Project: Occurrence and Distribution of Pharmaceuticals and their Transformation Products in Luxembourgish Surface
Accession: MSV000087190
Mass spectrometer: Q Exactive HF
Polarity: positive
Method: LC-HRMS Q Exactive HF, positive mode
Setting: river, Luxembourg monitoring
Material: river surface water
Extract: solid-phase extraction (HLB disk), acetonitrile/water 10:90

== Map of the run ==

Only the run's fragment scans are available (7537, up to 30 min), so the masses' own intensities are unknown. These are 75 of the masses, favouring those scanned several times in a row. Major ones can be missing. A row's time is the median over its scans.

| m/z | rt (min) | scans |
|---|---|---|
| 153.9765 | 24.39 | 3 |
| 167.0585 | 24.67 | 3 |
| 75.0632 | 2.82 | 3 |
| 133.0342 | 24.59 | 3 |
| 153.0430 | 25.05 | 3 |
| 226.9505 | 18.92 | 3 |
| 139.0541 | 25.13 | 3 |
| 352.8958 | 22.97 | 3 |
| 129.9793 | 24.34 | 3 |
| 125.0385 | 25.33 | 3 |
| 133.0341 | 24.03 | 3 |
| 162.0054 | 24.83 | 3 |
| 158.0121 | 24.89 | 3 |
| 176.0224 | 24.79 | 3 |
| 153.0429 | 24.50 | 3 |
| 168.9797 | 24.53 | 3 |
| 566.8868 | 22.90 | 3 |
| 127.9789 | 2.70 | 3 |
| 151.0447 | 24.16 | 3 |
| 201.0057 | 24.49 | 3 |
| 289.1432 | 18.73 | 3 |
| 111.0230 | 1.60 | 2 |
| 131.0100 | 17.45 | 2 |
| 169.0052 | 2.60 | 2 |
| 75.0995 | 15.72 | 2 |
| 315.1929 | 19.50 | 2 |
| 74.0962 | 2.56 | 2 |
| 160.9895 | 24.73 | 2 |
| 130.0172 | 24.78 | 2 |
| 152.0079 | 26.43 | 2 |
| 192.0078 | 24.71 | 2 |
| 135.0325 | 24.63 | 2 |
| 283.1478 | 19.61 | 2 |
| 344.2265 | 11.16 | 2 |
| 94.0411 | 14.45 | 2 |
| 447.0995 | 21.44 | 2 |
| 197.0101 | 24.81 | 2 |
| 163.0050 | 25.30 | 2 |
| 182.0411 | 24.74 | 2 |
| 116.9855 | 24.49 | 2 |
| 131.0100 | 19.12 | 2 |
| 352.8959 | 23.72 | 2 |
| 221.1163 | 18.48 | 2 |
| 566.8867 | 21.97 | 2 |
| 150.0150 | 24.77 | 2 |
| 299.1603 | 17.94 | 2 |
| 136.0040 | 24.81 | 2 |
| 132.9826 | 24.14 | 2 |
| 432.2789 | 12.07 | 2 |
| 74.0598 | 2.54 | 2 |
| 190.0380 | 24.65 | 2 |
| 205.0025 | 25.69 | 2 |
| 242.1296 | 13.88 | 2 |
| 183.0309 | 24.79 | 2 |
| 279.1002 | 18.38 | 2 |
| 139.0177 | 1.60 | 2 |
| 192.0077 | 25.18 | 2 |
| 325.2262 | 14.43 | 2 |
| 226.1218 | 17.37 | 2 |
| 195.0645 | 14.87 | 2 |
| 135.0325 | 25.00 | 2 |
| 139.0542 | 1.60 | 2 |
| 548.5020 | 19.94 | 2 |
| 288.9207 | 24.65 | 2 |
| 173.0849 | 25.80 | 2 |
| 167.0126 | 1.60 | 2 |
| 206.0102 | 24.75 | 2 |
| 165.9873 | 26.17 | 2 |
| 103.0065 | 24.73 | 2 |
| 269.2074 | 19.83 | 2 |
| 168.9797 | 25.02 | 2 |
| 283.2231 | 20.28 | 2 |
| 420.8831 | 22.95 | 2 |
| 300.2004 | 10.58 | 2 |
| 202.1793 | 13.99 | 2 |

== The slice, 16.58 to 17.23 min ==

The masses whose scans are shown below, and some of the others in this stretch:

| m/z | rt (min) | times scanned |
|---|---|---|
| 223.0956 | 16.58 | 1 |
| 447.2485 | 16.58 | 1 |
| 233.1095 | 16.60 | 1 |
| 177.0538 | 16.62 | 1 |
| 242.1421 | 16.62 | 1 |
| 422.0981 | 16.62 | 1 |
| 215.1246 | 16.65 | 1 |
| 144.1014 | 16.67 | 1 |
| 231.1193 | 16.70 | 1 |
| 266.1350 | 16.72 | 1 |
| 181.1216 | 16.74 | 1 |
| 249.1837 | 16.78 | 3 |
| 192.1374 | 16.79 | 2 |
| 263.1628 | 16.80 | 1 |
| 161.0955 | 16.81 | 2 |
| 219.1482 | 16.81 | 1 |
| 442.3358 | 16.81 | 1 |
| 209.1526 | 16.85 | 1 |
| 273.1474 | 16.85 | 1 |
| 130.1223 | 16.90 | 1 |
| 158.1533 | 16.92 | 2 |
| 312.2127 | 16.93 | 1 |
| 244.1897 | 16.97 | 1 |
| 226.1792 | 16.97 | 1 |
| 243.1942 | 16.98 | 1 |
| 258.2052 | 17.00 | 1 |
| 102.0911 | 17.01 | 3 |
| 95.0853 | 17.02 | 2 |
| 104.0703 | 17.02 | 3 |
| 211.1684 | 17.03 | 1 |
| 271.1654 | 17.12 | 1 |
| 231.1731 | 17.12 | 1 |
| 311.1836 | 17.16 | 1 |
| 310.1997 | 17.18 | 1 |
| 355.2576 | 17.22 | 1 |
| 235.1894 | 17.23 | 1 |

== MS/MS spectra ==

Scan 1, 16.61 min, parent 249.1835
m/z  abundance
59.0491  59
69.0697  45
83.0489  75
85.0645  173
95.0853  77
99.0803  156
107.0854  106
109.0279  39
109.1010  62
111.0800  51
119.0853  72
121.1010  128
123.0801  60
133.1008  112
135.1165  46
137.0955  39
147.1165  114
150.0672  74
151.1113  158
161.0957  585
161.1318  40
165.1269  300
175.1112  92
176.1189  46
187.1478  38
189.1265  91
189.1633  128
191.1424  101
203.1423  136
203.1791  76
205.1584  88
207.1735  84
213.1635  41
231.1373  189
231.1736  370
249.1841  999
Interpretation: The ion is C16H25O2+.
Peak formulas, by exact mass: 249.1841 C16H25O2+ (precursor); 231.1736 C16H23O+; 213.1635 C16H21+; 207.1735 C14H23O+; 205.1584 C14H21O+; 203.1791 C15H23+; 203.1423 C14H19O+; 191.1424 C13H19O+; 189.1633 C14H21+; 189.1265 C13H17O+; 187.1478 C14H19+; 175.1112 C12H15O+; 165.1269 C11H17O+; 161.1318 C12H17+; 161.0957 C11H13O+; 151.1113 C10H15O+; 150.0672 C9H10O2+•; 147.1165 C11H15+; 137.0955 C9H13O+; 135.1165 C10H15+; 133.1008 C10H13+; 123.0801 C8H11O+; 121.1010 C9H13+; 119.0853 C9H11+; 111.0800 C7H11O+; 109.1010 C8H13+; 109.0279 C6H5O2+; 107.0854 C8H11+; 99.0803 C6H11O+; 95.0853 C7H11+; 85.0645 C5H9O+; 83.0489 C5H7O+; 69.0697 C5H9+; 59.0491 C3H7O+

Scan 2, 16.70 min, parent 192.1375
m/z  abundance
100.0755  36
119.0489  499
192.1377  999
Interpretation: The ion is C12H18NO+.
Peak formulas, by exact mass: 192.1377 C12H18NO+ (precursor); 119.0489 C8H7O+; 100.0755 C5H10NO+

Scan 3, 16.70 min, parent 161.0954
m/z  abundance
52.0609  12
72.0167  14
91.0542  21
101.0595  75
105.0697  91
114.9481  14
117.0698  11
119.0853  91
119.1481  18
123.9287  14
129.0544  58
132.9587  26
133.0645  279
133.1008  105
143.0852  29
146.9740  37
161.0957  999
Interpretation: The ion is C11H13O+.
Peak formulas, by exact mass: 161.0957 C11H13O+ (precursor); 143.0852 C11H11+; 133.1008 C10H13+; 133.0645 C9H9O+; 119.0853 C9H11+; 105.0697 C8H9+; 91.0542 C7H7+

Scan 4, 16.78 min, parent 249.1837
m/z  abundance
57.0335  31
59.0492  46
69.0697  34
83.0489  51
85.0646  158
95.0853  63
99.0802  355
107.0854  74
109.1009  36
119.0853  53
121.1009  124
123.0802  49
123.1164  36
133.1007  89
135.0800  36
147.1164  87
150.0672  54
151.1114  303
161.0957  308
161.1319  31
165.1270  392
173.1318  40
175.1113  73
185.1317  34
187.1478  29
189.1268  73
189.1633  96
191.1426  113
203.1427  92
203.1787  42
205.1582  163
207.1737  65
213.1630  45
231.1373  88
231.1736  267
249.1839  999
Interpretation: The ion is C16H25O2+.
Peak formulas, by exact mass: 249.1839 C16H25O2+ (precursor); 231.1736 C16H23O+; 213.1630 C16H21+; 207.1737 C14H23O+; 205.1582 C14H21O+; 203.1787 C15H23+; 203.1427 C14H19O+; 191.1426 C13H19O+; 189.1633 C14H21+; 189.1268 C13H17O+; 187.1478 C14H19+; 185.1317 C14H17+; 175.1113 C12H15O+; 173.1318 C13H17+; 165.1270 C11H17O+; 161.1319 C12H17+; 161.0957 C11H13O+; 151.1114 C10H15O+; 150.0672 C9H10O2+•; 147.1164 C11H15+; 135.0800 C9H11O+; 133.1007 C10H13+; 123.1164 C9H15+; 123.0802 C8H11O+; 121.1009 C9H13+; 119.0853 C9H11+; 109.1009 C8H13+; 107.0854 C8H11+; 99.0802 C6H11O+; 95.0853 C7H11+; 85.0646 C5H9O+; 83.0489 C5H7O+; 69.0697 C5H9+; 59.0492 C3H7O+; 57.0335 C3H5O+

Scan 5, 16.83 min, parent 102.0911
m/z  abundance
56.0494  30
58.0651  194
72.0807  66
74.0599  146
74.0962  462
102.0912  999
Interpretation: The ion is C5H12NO+.
Peak formulas, by exact mass: 102.0912 C5H12NO+ (precursor); 74.0962 C4H12N+; 74.0599 C3H8NO+; 72.0807 C4H10N+; 58.0651 C3H8N+; 56.0494 C3H6N+

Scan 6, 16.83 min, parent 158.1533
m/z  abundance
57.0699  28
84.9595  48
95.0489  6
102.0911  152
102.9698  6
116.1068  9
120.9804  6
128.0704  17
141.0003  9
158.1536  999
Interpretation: C9H20NO+; most likely C9H19NO as [M+H]+. No structure assigned.
Peak formulas, by exact mass: 158.1536 C9H20NO+ (precursor); 116.1068 C6H14NO+; 102.0911 C5H12NO+; 57.0699 C4H9+

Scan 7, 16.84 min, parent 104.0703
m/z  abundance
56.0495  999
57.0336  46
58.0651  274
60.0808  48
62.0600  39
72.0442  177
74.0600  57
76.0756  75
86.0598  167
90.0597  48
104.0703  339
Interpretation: The ion is C4H10NO2+.
Peak formulas, by exact mass: 104.0703 C4H10NO2+ (precursor); 86.0598 C4H8NO+; 76.0756 C3H10NO+; 74.0600 C3H8NO+; 72.0442 C3H6NO+; 60.0808 C3H10N+; 58.0651 C3H8N+; 57.0336 C3H5O+; 56.0495 C3H6N+

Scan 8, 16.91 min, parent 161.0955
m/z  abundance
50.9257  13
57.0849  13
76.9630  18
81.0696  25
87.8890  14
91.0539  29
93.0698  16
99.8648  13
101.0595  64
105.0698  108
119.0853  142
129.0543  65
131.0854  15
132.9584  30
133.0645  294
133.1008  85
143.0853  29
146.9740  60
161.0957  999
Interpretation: The ion is C11H13O+.
Peak formulas, by exact mass: 161.0957 C11H13O+ (precursor); 143.0853 C11H11+; 133.1008 C10H13+; 133.0645 C9H9O+; 131.0854 C10H11+; 119.0853 C9H11+; 105.0698 C8H9+; 93.0698 C7H9+; 91.0539 C7H7+; 81.0696 C6H9+

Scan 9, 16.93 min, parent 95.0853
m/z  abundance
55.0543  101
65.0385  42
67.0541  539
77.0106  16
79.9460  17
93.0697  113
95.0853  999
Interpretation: The ion is C7H11+.
Peak formulas, by exact mass: 95.0853 C7H11+ (precursor); 67.0541 C5H7+; 65.0385 C5H5+; 55.0543 C4H7+

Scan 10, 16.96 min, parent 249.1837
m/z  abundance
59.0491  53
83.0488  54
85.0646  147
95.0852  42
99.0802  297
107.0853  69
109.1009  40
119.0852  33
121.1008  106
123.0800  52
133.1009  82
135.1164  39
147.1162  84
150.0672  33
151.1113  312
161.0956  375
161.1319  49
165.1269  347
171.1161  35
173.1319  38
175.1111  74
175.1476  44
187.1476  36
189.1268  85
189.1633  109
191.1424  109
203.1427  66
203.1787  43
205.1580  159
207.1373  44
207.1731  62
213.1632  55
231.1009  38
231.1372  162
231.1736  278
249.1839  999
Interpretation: The ion is C16H25O2+.
Peak formulas, by exact mass: 249.1839 C16H25O2+ (precursor); 231.1736 C16H23O+; 213.1632 C16H21+; 207.1731 C14H23O+; 207.1373 C13H19O2+; 205.1580 C14H21O+; 203.1787 C15H23+; 203.1427 C14H19O+; 191.1424 C13H19O+; 189.1633 C14H21+; 189.1268 C13H17O+; 187.1476 C14H19+; 175.1476 C13H19+; 175.1111 C12H15O+; 173.1319 C13H17+; 171.1161 C13H15+; 165.1269 C11H17O+; 161.1319 C12H17+; 161.0956 C11H13O+; 151.1113 C10H15O+; 147.1162 C11H15+; 135.1164 C10H15+; 133.1009 C10H13+; 123.0800 C8H11O+; 121.1008 C9H13+; 119.0852 C9H11+; 109.1009 C8H13+; 107.0853 C8H11+; 99.0802 C6H11O+; 95.0852 C7H11+; 85.0646 C5H9O+; 83.0488 C5H7O+; 59.0491 C3H7O+

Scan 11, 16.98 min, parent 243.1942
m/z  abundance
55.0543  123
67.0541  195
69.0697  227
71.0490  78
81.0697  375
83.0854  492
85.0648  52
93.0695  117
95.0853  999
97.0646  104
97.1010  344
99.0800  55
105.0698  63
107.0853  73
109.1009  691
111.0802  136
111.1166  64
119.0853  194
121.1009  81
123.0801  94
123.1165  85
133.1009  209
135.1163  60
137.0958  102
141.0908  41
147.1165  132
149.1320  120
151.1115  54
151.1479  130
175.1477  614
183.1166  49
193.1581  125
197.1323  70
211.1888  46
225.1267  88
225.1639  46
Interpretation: Best ion formula, uncertain: C14H27O3+.
Peak formulas, by exact mass: 193.1581 C13H21O+; 175.1477 C13H19+; 151.1479 C11H19+; 149.1320 C11H17+; 147.1165 C11H15+; 141.0908 C8H13O2+; 133.1009 C10H13+; 123.1165 C9H15+; 123.0801 C8H11O+; 121.1009 C9H13+; 119.0853 C9H11+; 111.1166 C8H15+; 111.0802 C7H11O+; 109.1009 C8H13+; 107.0853 C8H11+; 105.0698 C8H9+; 99.0800 C6H11O+; 97.1010 C7H13+; 97.0646 C6H9O+; 95.0853 C7H11+; 93.0695 C7H9+; 85.0648 C5H9O+; 83.0854 C6H11+; 81.0697 C6H9+; 71.0490 C4H7O+; 69.0697 C5H9+; 67.0541 C5H7+; 55.0543 C4H7+

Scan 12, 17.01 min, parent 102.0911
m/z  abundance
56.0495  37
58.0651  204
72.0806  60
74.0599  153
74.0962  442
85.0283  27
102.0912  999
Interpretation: The ion is C5H12NO+.
Peak formulas, by exact mass: 102.0912 C5H12NO+ (precursor); 74.0962 C4H12N+; 74.0599 C3H8NO+; 72.0806 C4H10N+; 58.0651 C3H8N+; 56.0495 C3H6N+

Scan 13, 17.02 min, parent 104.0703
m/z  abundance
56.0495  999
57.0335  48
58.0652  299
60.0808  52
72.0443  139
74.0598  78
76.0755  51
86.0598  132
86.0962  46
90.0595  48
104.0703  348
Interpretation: The ion is C4H10NO2+.
Peak formulas, by exact mass: 104.0703 C4H10NO2+ (precursor); 86.0598 C4H8NO+; 76.0755 C3H10NO+; 74.0598 C3H8NO+; 72.0443 C3H6NO+; 60.0808 C3H10N+; 58.0652 C3H8N+; 57.0335 C3H5O+; 56.0495 C3H6N+

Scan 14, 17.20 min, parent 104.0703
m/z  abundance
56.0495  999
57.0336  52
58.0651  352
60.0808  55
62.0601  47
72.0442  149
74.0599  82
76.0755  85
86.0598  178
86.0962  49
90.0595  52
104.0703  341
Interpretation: The ion is C4H10NO2+.
Peak formulas, by exact mass: 104.0703 C4H10NO2+ (precursor); 86.0598 C4H8NO+; 76.0755 C3H10NO+; 74.0599 C3H8NO+; 72.0442 C3H6NO+; 62.0601 C2H8NO+; 60.0808 C3H10N+; 58.0651 C3H8N+; 57.0336 C3H5O+; 56.0495 C3H6N+

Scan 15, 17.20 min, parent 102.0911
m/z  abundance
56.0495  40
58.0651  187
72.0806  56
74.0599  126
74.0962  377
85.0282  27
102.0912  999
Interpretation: The ion is C5H12NO+.
Peak formulas, by exact mass: 102.0912 C5H12NO+ (precursor); 74.0962 C4H12N+; 74.0599 C3H8NO+; 72.0806 C4H10N+; 58.0651 C3H8N+; 56.0495 C3H6N+

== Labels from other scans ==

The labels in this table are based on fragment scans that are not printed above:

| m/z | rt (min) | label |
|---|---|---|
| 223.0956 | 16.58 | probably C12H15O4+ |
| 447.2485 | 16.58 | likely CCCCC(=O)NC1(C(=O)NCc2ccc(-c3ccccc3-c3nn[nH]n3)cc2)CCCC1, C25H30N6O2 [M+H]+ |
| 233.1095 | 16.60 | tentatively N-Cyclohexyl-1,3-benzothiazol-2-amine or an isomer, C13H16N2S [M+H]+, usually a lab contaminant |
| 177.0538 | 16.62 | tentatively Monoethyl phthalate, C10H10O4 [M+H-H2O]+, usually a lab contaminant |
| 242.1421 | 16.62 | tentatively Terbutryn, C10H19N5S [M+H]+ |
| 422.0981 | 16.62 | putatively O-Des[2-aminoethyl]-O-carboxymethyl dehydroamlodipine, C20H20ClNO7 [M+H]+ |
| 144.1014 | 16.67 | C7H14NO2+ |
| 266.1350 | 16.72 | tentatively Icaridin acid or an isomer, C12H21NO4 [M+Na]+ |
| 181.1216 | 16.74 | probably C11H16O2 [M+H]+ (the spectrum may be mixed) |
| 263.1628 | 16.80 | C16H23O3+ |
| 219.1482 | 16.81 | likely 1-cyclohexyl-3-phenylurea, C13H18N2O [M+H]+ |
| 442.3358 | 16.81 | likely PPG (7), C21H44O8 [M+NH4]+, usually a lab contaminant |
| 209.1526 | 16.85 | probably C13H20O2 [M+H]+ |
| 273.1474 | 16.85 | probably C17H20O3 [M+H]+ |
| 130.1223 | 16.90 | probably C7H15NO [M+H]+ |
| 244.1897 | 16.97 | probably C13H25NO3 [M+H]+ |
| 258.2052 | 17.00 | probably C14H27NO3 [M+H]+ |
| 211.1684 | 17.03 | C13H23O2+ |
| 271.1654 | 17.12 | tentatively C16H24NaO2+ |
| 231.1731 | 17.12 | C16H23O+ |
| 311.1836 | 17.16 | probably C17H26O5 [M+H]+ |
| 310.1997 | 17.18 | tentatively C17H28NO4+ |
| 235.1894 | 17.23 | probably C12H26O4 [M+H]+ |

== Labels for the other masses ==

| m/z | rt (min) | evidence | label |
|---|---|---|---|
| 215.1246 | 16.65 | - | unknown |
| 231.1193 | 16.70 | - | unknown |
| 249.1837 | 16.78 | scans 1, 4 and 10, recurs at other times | C16H25O2+ (perhaps background, or a peak's tail) |
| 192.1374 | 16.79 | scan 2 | C12H18NO+ |
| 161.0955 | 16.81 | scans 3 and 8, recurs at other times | C11H13O+ (perhaps background, or a peak's tail) |
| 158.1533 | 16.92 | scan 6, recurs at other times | probably C9H19NO [M+H]+ (perhaps background, or a peak's tail) |
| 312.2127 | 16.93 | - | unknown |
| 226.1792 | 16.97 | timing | probably [M+H-H2O]+ of the molecule that gives 244.1897 (C13H25NO3) |
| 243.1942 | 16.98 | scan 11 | tentatively C14H27O3+ |
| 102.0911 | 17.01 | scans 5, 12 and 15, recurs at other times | C5H12NO+ (perhaps background, or a peak's tail) |
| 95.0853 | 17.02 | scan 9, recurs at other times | C7H11+ (perhaps background, or a peak's tail) |
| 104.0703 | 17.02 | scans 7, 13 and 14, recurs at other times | C4H10NO2+ (perhaps background, or a peak's tail) |
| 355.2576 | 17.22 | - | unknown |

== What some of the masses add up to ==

- At 16.97 min, 2 masses probably come from one molecule, C13H25NO3: 244.1897 [M+H]+ and 226.1792 [M+H-H2O]+.